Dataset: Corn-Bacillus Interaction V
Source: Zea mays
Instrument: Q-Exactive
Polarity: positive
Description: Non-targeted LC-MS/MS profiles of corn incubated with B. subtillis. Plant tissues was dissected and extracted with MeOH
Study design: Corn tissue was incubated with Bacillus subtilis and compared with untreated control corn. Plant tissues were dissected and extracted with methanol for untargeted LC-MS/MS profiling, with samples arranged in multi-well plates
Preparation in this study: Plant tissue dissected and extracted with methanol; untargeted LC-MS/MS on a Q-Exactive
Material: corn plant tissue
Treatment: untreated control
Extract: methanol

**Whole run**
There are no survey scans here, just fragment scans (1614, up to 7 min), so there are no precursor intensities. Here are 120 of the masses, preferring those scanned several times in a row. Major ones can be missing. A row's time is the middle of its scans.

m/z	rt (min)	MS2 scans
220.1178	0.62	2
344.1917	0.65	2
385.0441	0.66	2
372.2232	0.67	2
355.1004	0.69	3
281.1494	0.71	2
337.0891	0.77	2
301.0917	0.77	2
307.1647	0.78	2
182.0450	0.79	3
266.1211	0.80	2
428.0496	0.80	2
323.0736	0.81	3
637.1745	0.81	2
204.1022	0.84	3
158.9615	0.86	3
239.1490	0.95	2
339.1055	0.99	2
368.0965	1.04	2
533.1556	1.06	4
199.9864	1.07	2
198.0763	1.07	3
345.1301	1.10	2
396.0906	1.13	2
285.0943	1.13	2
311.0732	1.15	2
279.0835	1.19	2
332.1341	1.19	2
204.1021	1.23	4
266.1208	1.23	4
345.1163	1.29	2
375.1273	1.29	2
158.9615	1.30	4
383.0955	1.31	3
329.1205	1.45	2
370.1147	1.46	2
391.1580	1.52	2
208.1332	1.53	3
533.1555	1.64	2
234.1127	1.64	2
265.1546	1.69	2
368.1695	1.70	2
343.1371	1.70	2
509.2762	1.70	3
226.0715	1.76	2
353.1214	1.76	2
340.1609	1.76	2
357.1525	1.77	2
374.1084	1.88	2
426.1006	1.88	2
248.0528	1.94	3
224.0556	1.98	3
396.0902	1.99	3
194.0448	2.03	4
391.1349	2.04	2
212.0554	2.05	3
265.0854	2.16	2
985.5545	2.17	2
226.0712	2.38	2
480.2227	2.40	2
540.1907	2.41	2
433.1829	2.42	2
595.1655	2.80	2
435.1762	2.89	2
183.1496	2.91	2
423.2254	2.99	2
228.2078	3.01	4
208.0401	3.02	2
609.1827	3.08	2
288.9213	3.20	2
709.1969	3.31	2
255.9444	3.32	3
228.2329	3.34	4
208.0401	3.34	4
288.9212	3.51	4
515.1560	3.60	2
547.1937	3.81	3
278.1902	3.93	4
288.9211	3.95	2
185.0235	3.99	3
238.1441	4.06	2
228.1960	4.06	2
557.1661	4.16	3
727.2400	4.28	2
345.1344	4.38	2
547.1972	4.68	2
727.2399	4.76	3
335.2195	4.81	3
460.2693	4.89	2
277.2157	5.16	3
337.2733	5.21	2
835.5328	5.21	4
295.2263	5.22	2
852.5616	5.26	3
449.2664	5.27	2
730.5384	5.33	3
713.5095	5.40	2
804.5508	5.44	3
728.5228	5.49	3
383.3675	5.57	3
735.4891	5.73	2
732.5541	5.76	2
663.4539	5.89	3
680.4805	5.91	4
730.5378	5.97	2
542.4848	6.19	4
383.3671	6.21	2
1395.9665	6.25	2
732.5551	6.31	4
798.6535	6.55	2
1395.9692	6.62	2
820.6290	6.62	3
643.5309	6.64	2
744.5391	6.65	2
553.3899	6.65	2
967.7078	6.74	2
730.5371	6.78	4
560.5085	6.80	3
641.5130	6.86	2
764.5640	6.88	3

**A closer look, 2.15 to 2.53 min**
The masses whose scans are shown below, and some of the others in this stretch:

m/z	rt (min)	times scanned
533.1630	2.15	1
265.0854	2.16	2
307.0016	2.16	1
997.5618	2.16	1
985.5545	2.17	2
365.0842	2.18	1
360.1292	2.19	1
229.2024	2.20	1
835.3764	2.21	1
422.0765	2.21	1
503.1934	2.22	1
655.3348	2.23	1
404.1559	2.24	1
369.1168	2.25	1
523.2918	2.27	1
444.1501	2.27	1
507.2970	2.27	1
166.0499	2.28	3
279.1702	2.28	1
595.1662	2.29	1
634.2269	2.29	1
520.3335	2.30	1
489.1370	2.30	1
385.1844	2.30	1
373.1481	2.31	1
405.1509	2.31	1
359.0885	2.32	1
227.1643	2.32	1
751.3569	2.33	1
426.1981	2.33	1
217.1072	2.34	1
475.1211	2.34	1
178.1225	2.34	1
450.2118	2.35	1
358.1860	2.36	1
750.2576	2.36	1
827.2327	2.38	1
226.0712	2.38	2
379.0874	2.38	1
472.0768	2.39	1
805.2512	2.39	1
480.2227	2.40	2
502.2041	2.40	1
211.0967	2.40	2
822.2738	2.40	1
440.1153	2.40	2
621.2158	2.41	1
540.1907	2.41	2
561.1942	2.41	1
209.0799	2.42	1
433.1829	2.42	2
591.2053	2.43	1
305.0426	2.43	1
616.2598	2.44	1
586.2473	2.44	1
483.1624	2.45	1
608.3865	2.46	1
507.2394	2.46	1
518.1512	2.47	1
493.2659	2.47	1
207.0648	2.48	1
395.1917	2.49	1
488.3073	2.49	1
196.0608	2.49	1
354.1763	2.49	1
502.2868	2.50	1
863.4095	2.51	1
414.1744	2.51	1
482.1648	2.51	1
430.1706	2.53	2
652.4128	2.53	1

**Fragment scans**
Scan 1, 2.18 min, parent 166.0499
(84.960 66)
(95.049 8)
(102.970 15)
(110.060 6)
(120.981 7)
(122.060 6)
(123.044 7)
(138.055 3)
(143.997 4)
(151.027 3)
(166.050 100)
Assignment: The ion is C8H8NO3+. Possibly formed in the source.

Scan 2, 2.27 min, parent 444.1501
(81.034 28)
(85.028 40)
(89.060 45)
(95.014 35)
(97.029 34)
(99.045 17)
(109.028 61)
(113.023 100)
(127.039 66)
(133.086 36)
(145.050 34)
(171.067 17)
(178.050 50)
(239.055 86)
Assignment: Tentative composition C19H26NO11+.
Annotated peaks: 81.034 = C5H5O+; 85.028 = C4H5O2+; 89.060 = C4H9O2+; 95.014 = C5H3O2+; 97.029 = C5H5O2+; 99.045 = C5H7O2+; 109.028 = C6H5O2+; 113.023 = C5H5O3+; 127.039 = C6H7O3+; 133.086 = C6H13O3+; 145.050 = C6H9O4+; 171.067 = C11H9NO+•; 178.050 = C9H8NO3+; 239.055 = C11H11O6+

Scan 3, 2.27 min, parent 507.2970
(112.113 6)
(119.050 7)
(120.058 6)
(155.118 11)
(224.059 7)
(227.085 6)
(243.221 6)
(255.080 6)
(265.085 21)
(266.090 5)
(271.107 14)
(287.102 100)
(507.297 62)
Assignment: Ion C29H39N4O4+, likely [M+H]+ of C29H38N4O4; structure open. This scan alone may not settle the call.
Annotated peaks: 155.118 = C8H15N2O+; 227.085 = C18H11+; 255.080 = C19H11O+; 265.085 = C17H13O3+; 271.107 = C15H15N2O3+; 287.102 = C15H15N2O4+; 507.297 = precursor

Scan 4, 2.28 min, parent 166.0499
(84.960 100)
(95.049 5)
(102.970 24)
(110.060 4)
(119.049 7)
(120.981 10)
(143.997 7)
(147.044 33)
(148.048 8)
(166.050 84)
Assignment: The ion is C8H8NO3+. Possibly formed in the source. Much of the strong signal is not assigned to this ion.

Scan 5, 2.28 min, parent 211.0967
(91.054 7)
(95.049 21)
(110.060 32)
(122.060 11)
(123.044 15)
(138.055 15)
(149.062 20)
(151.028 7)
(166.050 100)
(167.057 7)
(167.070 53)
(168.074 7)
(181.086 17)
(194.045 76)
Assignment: The ion is C11H15O4+. This scan alone may not settle the call. Much of the strong signal is not assigned to this ion.

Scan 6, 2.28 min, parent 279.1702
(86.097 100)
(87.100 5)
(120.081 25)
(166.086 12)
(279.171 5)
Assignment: [M+H]+ of C15H22N2O3; a weak lead is H-Leu-Phe-OH, CC(C)CC(N)C(=O)NC(Cc1ccccc1)C(=O)O or something close to it. Class: Carboxylic acids and derivatives.
Annotated peaks: 86.097 = C5H12N+ loss of C10H11NO3; 120.081 = C8H10N+ loss of C7H13NO3; 166.086 = C9H12NO2+ loss of C6H11NO; 279.171 = precursor

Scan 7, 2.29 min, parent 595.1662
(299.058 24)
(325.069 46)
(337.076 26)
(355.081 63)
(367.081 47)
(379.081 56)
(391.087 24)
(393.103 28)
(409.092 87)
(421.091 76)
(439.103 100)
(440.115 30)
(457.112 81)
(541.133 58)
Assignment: The ion is C27H31O15+.
Annotated peaks: 325.069 = C18H13O6+; 337.076 = C12H17O11+; 355.081 = C19H15O7+; 367.081 = C20H15O7+; 391.087 = C15H19O12+; 393.103 = C15H21O12+; 440.115 = C16H24O14+•; 457.112 = C23H21O10+ loss of C4H10O5; 541.133 = C27H25O12+ loss of 3 H2O

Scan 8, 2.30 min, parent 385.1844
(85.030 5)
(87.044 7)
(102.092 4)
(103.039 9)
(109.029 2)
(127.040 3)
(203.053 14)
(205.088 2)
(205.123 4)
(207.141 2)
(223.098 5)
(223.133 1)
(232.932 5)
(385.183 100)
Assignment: Tentative composition C17H30NaO8+.
Annotated peaks: 85.030 = C4H5O2+; 87.044 = C4H7O2+; 103.039 = C4H7O3+; 109.029 = C6H5O2+; 203.053 = C6H12NaO6+ loss of C11H18O2; 205.123 = C13H17O2+; 223.133 = C13H19O3+; 385.183 = precursor

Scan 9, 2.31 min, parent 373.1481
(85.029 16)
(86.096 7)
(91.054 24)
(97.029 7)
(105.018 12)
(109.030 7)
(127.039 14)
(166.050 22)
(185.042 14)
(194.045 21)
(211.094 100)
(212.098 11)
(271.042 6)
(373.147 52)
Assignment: Tentative composition C15H26NaO9+. Another ion of the same compound would help confirm this.
Annotated peaks: 85.029 = C4H5O2+; 91.054 = C7H7+; 97.029 = C5H5O2+; 105.018 = C3H5O4+; 127.039 = C6H7O3+; 185.042 = C6H10NaO5+ loss of C9H16O4; 211.094 = C9H16NaO4+ loss of C6H10O5; 271.042 = C9H12NaO8+ loss of C6H14O; 373.147 = precursor

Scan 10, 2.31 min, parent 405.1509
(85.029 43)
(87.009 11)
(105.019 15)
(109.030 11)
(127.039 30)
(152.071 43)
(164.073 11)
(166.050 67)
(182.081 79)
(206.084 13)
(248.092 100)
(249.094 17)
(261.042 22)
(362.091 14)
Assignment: Ion C16H25N2O10+, likely [M+NH4]+ of C16H21NO10; structure open.
Annotated peaks: 85.029 = C4H5O2+; 87.009 = C3H3O3+; 127.039 = C6H7O3+; 152.071 = C8H10NO2+; 166.050 = C8H8NO3+; 182.081 = C9H12NO3+; 206.084 = C14H10N2+•; 248.092 = C13H14NO4+

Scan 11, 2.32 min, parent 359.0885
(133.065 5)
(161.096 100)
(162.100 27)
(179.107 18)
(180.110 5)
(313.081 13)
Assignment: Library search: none. Tentative formulas, best first: C12H20N2NaO7S+, score 0.28.

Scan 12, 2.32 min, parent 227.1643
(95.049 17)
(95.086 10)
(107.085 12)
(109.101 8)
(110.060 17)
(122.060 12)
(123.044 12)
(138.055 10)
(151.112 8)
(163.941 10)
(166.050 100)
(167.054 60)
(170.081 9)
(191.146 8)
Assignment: Ion C13H23O3+, likely [M+H]+ of C13H22O3; structure open. Much of the strong signal is not assigned to this ion.

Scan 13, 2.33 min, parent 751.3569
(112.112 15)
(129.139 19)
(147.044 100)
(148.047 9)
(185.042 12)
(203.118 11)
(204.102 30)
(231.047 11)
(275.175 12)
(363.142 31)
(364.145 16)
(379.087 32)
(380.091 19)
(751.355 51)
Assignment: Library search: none. No confident formula. Low-mass fragments fit 129.139 C7H17N2+, 112.112 C7H14N+.

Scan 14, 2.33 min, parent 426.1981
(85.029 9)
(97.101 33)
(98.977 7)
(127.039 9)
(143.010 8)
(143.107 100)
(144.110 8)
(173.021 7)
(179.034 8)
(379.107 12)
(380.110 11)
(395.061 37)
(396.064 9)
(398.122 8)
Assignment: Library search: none. No confident formula. Low-mass fragments fit 97.101 C7H13+, 85.029 C4H5O2+.

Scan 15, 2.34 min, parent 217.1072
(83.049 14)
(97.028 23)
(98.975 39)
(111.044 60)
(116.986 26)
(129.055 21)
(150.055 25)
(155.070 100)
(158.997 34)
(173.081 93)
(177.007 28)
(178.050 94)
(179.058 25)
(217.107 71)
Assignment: [M+H]+ of C10H16O5; best candidate, uncertain: Lactone G (AA-DEG), O=C1CCCCC(=O)OCCOCCO1. This scan alone may not settle the call.
Possible structures for C10H16O5 [M+H]+ (probability): 0.58 Lactone G (AA-DEG), O=C1CCCCC(=O)OCCOCCO1; 0.42 none of these
Annotated peaks: 83.049 = C5H7O+ loss of C5H10O4; 97.028 = C5H5O2+ loss of C5H12O3; 111.044 = C6H7O2+ loss of C4H10O3; 129.055 = C6H9O3+ loss of C4H8O2; 155.070 = C8H11O3+ loss of C2H6O2; 173.081 = C8H13O4+ loss of C2H4O; 217.107 = precursor

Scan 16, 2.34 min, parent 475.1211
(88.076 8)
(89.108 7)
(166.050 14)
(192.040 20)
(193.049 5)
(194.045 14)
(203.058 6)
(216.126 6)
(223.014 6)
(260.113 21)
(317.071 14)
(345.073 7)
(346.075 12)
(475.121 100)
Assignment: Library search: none. No confident formula. Low-mass fragments fit 89.108 C4H13N2+, 88.076 C4H10NO+.

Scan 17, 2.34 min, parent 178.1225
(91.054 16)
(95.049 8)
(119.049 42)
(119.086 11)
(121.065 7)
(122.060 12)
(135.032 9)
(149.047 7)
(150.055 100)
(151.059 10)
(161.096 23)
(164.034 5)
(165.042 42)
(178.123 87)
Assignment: Ion C11H16NO+, likely [M+H]+ of C11H15NO; structure open.

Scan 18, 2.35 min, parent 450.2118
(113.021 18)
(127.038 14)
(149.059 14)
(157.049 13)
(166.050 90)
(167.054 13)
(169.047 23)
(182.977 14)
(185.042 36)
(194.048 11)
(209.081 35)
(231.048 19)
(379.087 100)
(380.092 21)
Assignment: Tentative composition C23H32NO8+. Much of the strong signal is not assigned to this ion.

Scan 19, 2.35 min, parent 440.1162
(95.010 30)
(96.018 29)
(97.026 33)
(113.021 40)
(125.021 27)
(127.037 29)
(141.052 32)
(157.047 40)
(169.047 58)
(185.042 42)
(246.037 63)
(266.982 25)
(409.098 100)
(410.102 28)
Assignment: Ion C17H23NNaO11+, likely [M+Na]+ of C17H23NO11; structure open.
Possible structures for C17H23NO11 [M+Na]+ (probability): 0.44 HDM2BOA-glucoside, COc1ccc2c(c1OC)OC(OC1OC(CO)C(O)C(O)C1O)C(=O)N2OC; 0.56 none of these
Annotated peaks: 95.010 = C3H4NaO2+; 97.026 = C3H6NaO2+; 113.021 = C3H6NaO3+; 125.021 = C4H6NaO3+; 127.037 = C4H8NaO3+; 141.052 = C5H10NaO3+; 157.047 = C5H10NaO4+; 169.047 = C6H10NaO4+; 185.042 = C6H10NaO5+; 246.037 = C10H9NNaO5+ loss of C7H14O6; 409.098 = C16H20NNaO10+•

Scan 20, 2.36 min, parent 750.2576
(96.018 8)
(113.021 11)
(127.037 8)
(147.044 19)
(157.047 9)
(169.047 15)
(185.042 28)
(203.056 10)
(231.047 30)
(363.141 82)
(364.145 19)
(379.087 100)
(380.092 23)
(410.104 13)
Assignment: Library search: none. Tentative formulas, best first: C33H45NNaO17+, score 0.18.

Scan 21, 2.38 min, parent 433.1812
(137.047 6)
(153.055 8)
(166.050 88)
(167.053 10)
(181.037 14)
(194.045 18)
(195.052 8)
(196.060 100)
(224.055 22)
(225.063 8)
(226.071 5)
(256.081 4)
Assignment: Ion C18H29N2O10+, likely [M+NH4]+ of C18H25NO10; structure open.
Annotated peaks: 153.055 = C8H9O3+; 166.050 = C8H8NO3+; 181.037 = C8H7NO4+•; 194.045 = C9H8NO4+; 196.060 = C9H10NO4+; 224.055 = C10H10NO5+; 226.071 = C10H12NO5+; 256.081 = C11H14NO6+ loss of C7H15NO4

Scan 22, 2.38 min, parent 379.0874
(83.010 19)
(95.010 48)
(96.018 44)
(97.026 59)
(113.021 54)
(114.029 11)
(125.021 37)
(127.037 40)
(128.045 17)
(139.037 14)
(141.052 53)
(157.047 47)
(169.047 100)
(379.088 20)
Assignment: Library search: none. No confident formula. Low-mass fragments fit 96.018 C3H2N3O+.

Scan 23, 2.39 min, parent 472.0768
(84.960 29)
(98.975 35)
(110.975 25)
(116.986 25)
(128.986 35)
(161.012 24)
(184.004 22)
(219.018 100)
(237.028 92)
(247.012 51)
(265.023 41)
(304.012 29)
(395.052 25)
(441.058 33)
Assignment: Reads as metal adduct ion.

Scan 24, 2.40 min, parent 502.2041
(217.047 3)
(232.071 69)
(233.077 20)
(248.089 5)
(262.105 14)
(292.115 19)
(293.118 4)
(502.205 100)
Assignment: Ion C24H33NNaO9+, likely [M+Na]+ of C24H33NO9; structure open.
Possible structures for C24H33NO9 [M+Na]+ (probability): 0.20 COc1cc(C(NCCO)C(CO)Oc2c(OC)cc(C=CCO)cc2OC)cc(OC)c1O (in silico); 0.80 none of these
Annotated peaks: 217.047 = C10H10NaO4+; 232.071 = C11H13NaO4+•; 248.089 = C11H15NNaO4+; 262.105 = C12H17NNaO4+; 292.115 = C13H19NNaO5+; 502.205 = precursor

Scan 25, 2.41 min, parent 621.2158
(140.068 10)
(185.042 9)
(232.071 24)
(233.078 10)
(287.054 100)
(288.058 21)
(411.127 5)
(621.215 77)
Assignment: Ion C28H38NaO14+, likely [M+Na]+ of C28H38O14; structure open.
Possible structures for C28H38O14 [M+Na]+ (probability): 0.10 COc1cc(C(O)C(COC2OC(CO)C(O)C(O)C2O)Oc2c(OC)cc(CC=CO)cc2OC)cc(OC)c1O; 0.09 COc1cc(C(OC2OC(CO)C(O)C(O)C2O)C(CO)Oc2c(OC)cc(C=CCO)cc2OC)cc(OC)c1O; 0.04 COc1cc(C=CCO)cc(OC)c1OC(CO)C(O)c1cc(OC)c(OC2OC(CO)C(O)C(O)C2O)c(OC)c1; 0.77 none of these
Annotated peaks: 185.042 = C6H10NaO5+; 232.071 = C11H13NaO4+•; 233.078 = C11H14NaO4+; 621.215 = precursor

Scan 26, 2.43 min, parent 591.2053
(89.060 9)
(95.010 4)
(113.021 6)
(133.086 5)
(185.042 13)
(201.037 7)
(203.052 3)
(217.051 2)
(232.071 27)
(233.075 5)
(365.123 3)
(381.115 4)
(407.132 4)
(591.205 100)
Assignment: Ion C27H36NaO13+, likely [M+Na]+ of C27H36O13; structure open.
Possible structures for C27H36O13 [M+Na]+ (probability): 0.06 Citrusin B, COc1cc(C(O)C(CO)Oc2c(OC)cc(C=CCO)cc2OC)ccc1OC1OC(CO)C(O)C(O)C1O; 0.05 COc1cc(C(O)C(COC2OC(CO)C(O)C(O)C2O)Oc2c(OC)cc(C=CCO)cc2OC)ccc1O; 0.05 Guaiacylglycerol beta-sinapyl ether 7-O-glucoside, COc1cc(C(OC2OC(CO)C(O)C(O)C2O)C(CO)Oc2c(OC)cc(C=CCO)cc2OC)ccc1O; 0.84 none of these
Annotated peaks: 89.060 = C4H9O2+; 95.010 = C3H4NaO2+; 113.021 = C3H6NaO3+; 133.086 = C6H13O3+; 185.042 = C6H10NaO5+; 201.037 = C6H10NaO6+; 203.052 = C6H12NaO6+; 217.051 = C12H9O4+; 232.071 = C11H13NaO4+•; 381.115 = C16H22NaO9+; 591.205 = precursor

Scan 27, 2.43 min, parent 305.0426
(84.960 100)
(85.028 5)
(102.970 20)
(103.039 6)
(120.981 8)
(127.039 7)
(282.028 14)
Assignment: Reads as inorganic or metal-containing ion.

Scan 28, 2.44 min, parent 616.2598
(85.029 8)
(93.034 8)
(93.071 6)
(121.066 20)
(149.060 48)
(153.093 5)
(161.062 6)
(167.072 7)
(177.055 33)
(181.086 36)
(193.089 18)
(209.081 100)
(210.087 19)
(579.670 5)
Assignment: Elutes with scan 25, and the two masses fit one molecule, C28H38O14, as [M+Na]+ there and [M+NH4]+ here. [M+NH4]+ of C28H38O14; a weak lead is COc1cc(C(O)C(COC2OC(CO)C(O)C(O)C2O)Oc2c(OC)cc(C=CCO)cc2OC)cc(OC)c1O or something close to it.
Possible structures for C28H38O14 [M+NH4]+ (probability): 0.07 COc1cc(C(O)C(COC2OC(CO)C(O)C(O)C2O)Oc2c(OC)cc(C=CCO)cc2OC)cc(OC)c1O; 0.04 COc1cc(C=CCO)cc(OC)c1OC(CO)C(O)c1cc(OC)c(OC2OC(CO)C(O)C(O)C2O)c(OC)c1; 0.03 COc1cc(C(O)C(COC2C(O)OC(CO)C(O)C2O)Oc2c(OC)cc(C=CCO)cc2OC)cc(OC)c1O; 0.86 none of these
Annotated peaks: 85.029 = C4H5O2+; 93.034 = C6H5O+; 93.071 = C7H9+; 149.060 = C9H9O2+; 177.055 = C10H9O3+; 181.086 = C10H13O3+; 193.089 = C14H11N+•; 209.081 = C11H13O4+; 210.087 = C11H14O4+•

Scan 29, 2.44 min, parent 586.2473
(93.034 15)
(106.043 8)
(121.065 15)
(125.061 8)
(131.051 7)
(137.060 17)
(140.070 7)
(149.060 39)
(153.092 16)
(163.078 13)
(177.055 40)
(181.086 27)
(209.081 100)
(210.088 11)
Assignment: Comes out with scan 26, and the two masses fit one molecule, C27H36O13, as [M+Na]+ there and [M+NH4]+ here. [M+NH4]+ of C27H36O13; a weak lead is Citrusin B, COc1cc(C(O)C(CO)Oc2c(OC)cc(C=CCO)cc2OC)ccc1OC1OC(CO)C(O)C(O)C1O or something close to it.
Possible structures for C27H36O13 [M+NH4]+ (probability): 0.29 Citrusin B, COc1cc(C(O)C(CO)Oc2c(OC)cc(C=CCO)cc2OC)ccc1OC1OC(CO)C(O)C(O)C1O; 0.11 Guaiacylglycerol beta-sinapyl ether 7-O-glucoside, COc1cc(C(OC2OC(CO)C(O)C(O)C2O)C(CO)Oc2c(OC)cc(C=CCO)cc2OC)ccc1O; 0.03 COc1cc(C(O)C(CO)Oc2c(OC)cc(C=CCOC3OC(CO)C(O)C(O)C3O)cc2OC)ccc1O; 0.57 none of these
Annotated peaks: 93.034 = C6H5O+; 121.065 = C8H9O+; 137.060 = C8H9O2+; 149.060 = C9H9O2+; 153.092 = C9H13O2+; 177.055 = C10H9O3+; 181.086 = C10H13O3+; 209.081 = C11H13O4+; 210.088 = C11H14O4+•

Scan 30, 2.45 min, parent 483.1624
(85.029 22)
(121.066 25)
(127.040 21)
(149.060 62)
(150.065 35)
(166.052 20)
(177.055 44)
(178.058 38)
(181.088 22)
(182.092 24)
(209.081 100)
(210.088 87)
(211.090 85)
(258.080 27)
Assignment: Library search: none. No confident formula. Low-mass fragments fit 85.029 C4H5O2+.

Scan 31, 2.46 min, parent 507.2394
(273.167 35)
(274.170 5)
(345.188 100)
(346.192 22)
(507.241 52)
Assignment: Ion C21H40NaO12+, likely [M+Na]+ of C21H40O12; structure open.
Annotated peaks: 273.167 = C12H26NaO5+; 345.188 = C15H30NaO7+ loss of C6H10O5; 507.241 = precursor

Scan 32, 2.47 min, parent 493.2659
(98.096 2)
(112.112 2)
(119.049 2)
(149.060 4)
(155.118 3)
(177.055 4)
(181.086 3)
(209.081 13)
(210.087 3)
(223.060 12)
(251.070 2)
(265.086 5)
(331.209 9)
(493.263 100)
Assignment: Tentative composition C21H42NaO11+. This scan alone may not settle the call.
Annotated peaks: 119.049 = C8H7O+; 149.060 = C9H9O2+; 177.055 = C10H9O3+; 181.086 = C10H13O3+; 209.081 = C11H13O4+; 223.060 = C11H11O5+; 331.209 = C15H32NaO6+ loss of C6H10O5; 493.263 = precursor

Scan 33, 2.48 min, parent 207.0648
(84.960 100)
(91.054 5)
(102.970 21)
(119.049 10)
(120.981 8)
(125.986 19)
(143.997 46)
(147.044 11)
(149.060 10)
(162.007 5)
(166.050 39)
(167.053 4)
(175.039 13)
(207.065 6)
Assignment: Likely calcium adduct ion: CaC5H15N2O4+.

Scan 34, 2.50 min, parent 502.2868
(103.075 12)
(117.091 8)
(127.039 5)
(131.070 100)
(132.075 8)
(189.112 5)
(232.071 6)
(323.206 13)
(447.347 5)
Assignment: Elutes with scan 31, and the two masses fit one molecule, C21H40O12, as [M+Na]+ there and [M+NH4]+ here. That would make the ion C21H44NO12+.
Annotated peaks: 103.075 = C5H11O2+; 117.091 = C6H13O2+; 127.039 = C6H7O3+; 131.070 = C6H11O3+; 189.112 = C9H17O4+; 323.206 = C15H31O7+ loss of C6H13NO5

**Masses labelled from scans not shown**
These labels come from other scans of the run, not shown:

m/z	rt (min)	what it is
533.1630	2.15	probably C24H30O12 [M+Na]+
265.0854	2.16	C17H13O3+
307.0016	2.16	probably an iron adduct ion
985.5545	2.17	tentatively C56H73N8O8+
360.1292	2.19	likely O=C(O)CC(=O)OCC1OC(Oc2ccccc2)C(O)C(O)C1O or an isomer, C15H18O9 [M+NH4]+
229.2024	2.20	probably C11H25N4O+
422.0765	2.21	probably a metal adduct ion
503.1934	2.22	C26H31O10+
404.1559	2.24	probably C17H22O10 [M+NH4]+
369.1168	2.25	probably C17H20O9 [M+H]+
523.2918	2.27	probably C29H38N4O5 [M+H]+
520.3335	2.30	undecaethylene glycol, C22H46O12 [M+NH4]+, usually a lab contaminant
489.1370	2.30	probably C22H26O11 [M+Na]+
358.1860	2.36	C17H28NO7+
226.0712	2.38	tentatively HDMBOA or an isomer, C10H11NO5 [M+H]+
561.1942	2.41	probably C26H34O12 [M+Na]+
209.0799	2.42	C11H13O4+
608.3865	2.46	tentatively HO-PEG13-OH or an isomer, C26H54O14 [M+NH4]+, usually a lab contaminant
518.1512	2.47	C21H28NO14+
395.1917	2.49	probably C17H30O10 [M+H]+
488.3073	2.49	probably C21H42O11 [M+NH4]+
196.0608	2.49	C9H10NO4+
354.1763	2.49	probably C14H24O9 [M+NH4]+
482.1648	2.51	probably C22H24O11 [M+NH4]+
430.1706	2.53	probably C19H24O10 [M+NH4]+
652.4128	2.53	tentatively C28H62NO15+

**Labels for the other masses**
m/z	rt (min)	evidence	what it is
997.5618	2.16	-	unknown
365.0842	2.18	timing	probably [M+Na]+ of the molecule that gives 360.1292 (likely O=C(O)CC(=O)OCC1OC(Oc2ccccc2)C(O)C(O)C1O or an isomer)
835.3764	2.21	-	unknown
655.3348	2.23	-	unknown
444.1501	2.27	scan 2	tentatively C19H26NO11+
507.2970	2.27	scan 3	probably C29H38N4O4 [M+H]+
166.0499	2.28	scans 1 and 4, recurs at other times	probably C8H8NO3+ (perhaps background, or a peak's tail)
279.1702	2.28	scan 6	tentatively H-Leu-Phe-OH or an isomer, C15H22N2O3 [M+H]+
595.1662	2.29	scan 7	C27H31O15+
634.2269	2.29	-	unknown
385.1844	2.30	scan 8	tentatively C17H30NaO8+
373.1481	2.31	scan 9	tentatively C15H26NaO9+
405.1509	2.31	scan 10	probably C16H21NO10 [M+NH4]+
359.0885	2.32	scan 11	unknown
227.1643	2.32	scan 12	probably C13H22O3 [M+H]+ (the spectrum may be mixed)
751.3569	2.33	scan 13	unknown
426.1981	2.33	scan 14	unknown
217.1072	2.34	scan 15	tentatively Lactone G (AA-DEG), C10H16O5 [M+H]+, usually a lab contaminant
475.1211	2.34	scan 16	unknown
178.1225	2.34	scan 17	probably C11H15NO [M+H]+
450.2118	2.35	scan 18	tentatively C23H32NO8+ (the spectrum may be mixed)
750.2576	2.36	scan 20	unknown
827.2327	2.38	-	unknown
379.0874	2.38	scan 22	unknown
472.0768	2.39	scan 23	probably a metal adduct ion
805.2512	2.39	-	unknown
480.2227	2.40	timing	probably [M+H]+ of the molecule that gives 502.2041 (C24H33NO9)
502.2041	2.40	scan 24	probably C24H33NO9 [M+Na]+
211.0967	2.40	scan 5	probably C11H15O4+ (the spectrum may be mixed)
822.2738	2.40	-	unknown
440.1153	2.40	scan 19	probably C17H23NO11 [M+Na]+
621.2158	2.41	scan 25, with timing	probably [M+Na]+ of the molecule that gives 616.2598 (C28H38O14)
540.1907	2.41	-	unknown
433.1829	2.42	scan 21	probably C18H25NO10 [M+NH4]+
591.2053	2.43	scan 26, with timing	probably [M+Na]+ of the molecule that gives 586.2473 (tentatively Citrusin B or an isomer)
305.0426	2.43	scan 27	probably an inorganic or metal-containing ion
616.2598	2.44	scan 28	tentatively COc1cc(C(O)C(COC2OC(CO)C(O)C(O)C2O)Oc2c(OC)cc(C=CCO)cc2OC)cc(OC)c1O or an isomer, C28H38O14 [M+NH4]+
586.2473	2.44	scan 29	tentatively Citrusin B or an isomer, C27H36O13 [M+NH4]+
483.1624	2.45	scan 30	unknown
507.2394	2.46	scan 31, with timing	probably [M+Na]+ of the molecule that gives 502.2868 (C21H40O12)
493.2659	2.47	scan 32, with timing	probably [M+Na]+ of the molecule that gives 488.3073 (C21H42O11)
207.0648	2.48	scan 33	probably a calcium adduct ion
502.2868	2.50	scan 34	probably C21H40O12 [M+NH4]+
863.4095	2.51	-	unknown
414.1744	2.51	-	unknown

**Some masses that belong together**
- At 2.19 min, 2 masses probably come from one molecule, likely O=C(O)CC(=O)OCC1OC(Oc2ccccc2)C(O)C(O)C1O or an isomer (C15H18O9): 360.1292 [M+NH4]+ and 365.0842 [M+Na]+.
- At 2.40 min, 2 masses probably come from one molecule, C24H33NO9: 502.2041 [M+Na]+ and 480.2227 [M+H]+.
- At 2.44 min, 2 masses probably come from one molecule, tentatively COc1cc(C(O)C(COC2OC(CO)C(O)C(O)C2O)Oc2c(OC)cc(C=CCO)cc2OC)cc(OC)c1O or an isomer (C28H38O14): 616.2598 [M+NH4]+ and 621.2158 [M+Na]+.
- At 2.44 min, 2 masses probably come from one molecule, tentatively Citrusin B or an isomer (C27H36O13): 586.2473 [M+NH4]+ and 591.2053 [M+Na]+.
- At 2.49 min, 2 masses probably come from one molecule, C21H42O11: 488.3073 [M+NH4]+ and 493.2659 [M+Na]+.
- At 2.50 min, 2 masses probably come from one molecule, C21H40O12: 502.2868 [M+NH4]+ and 507.2394 [M+Na]+.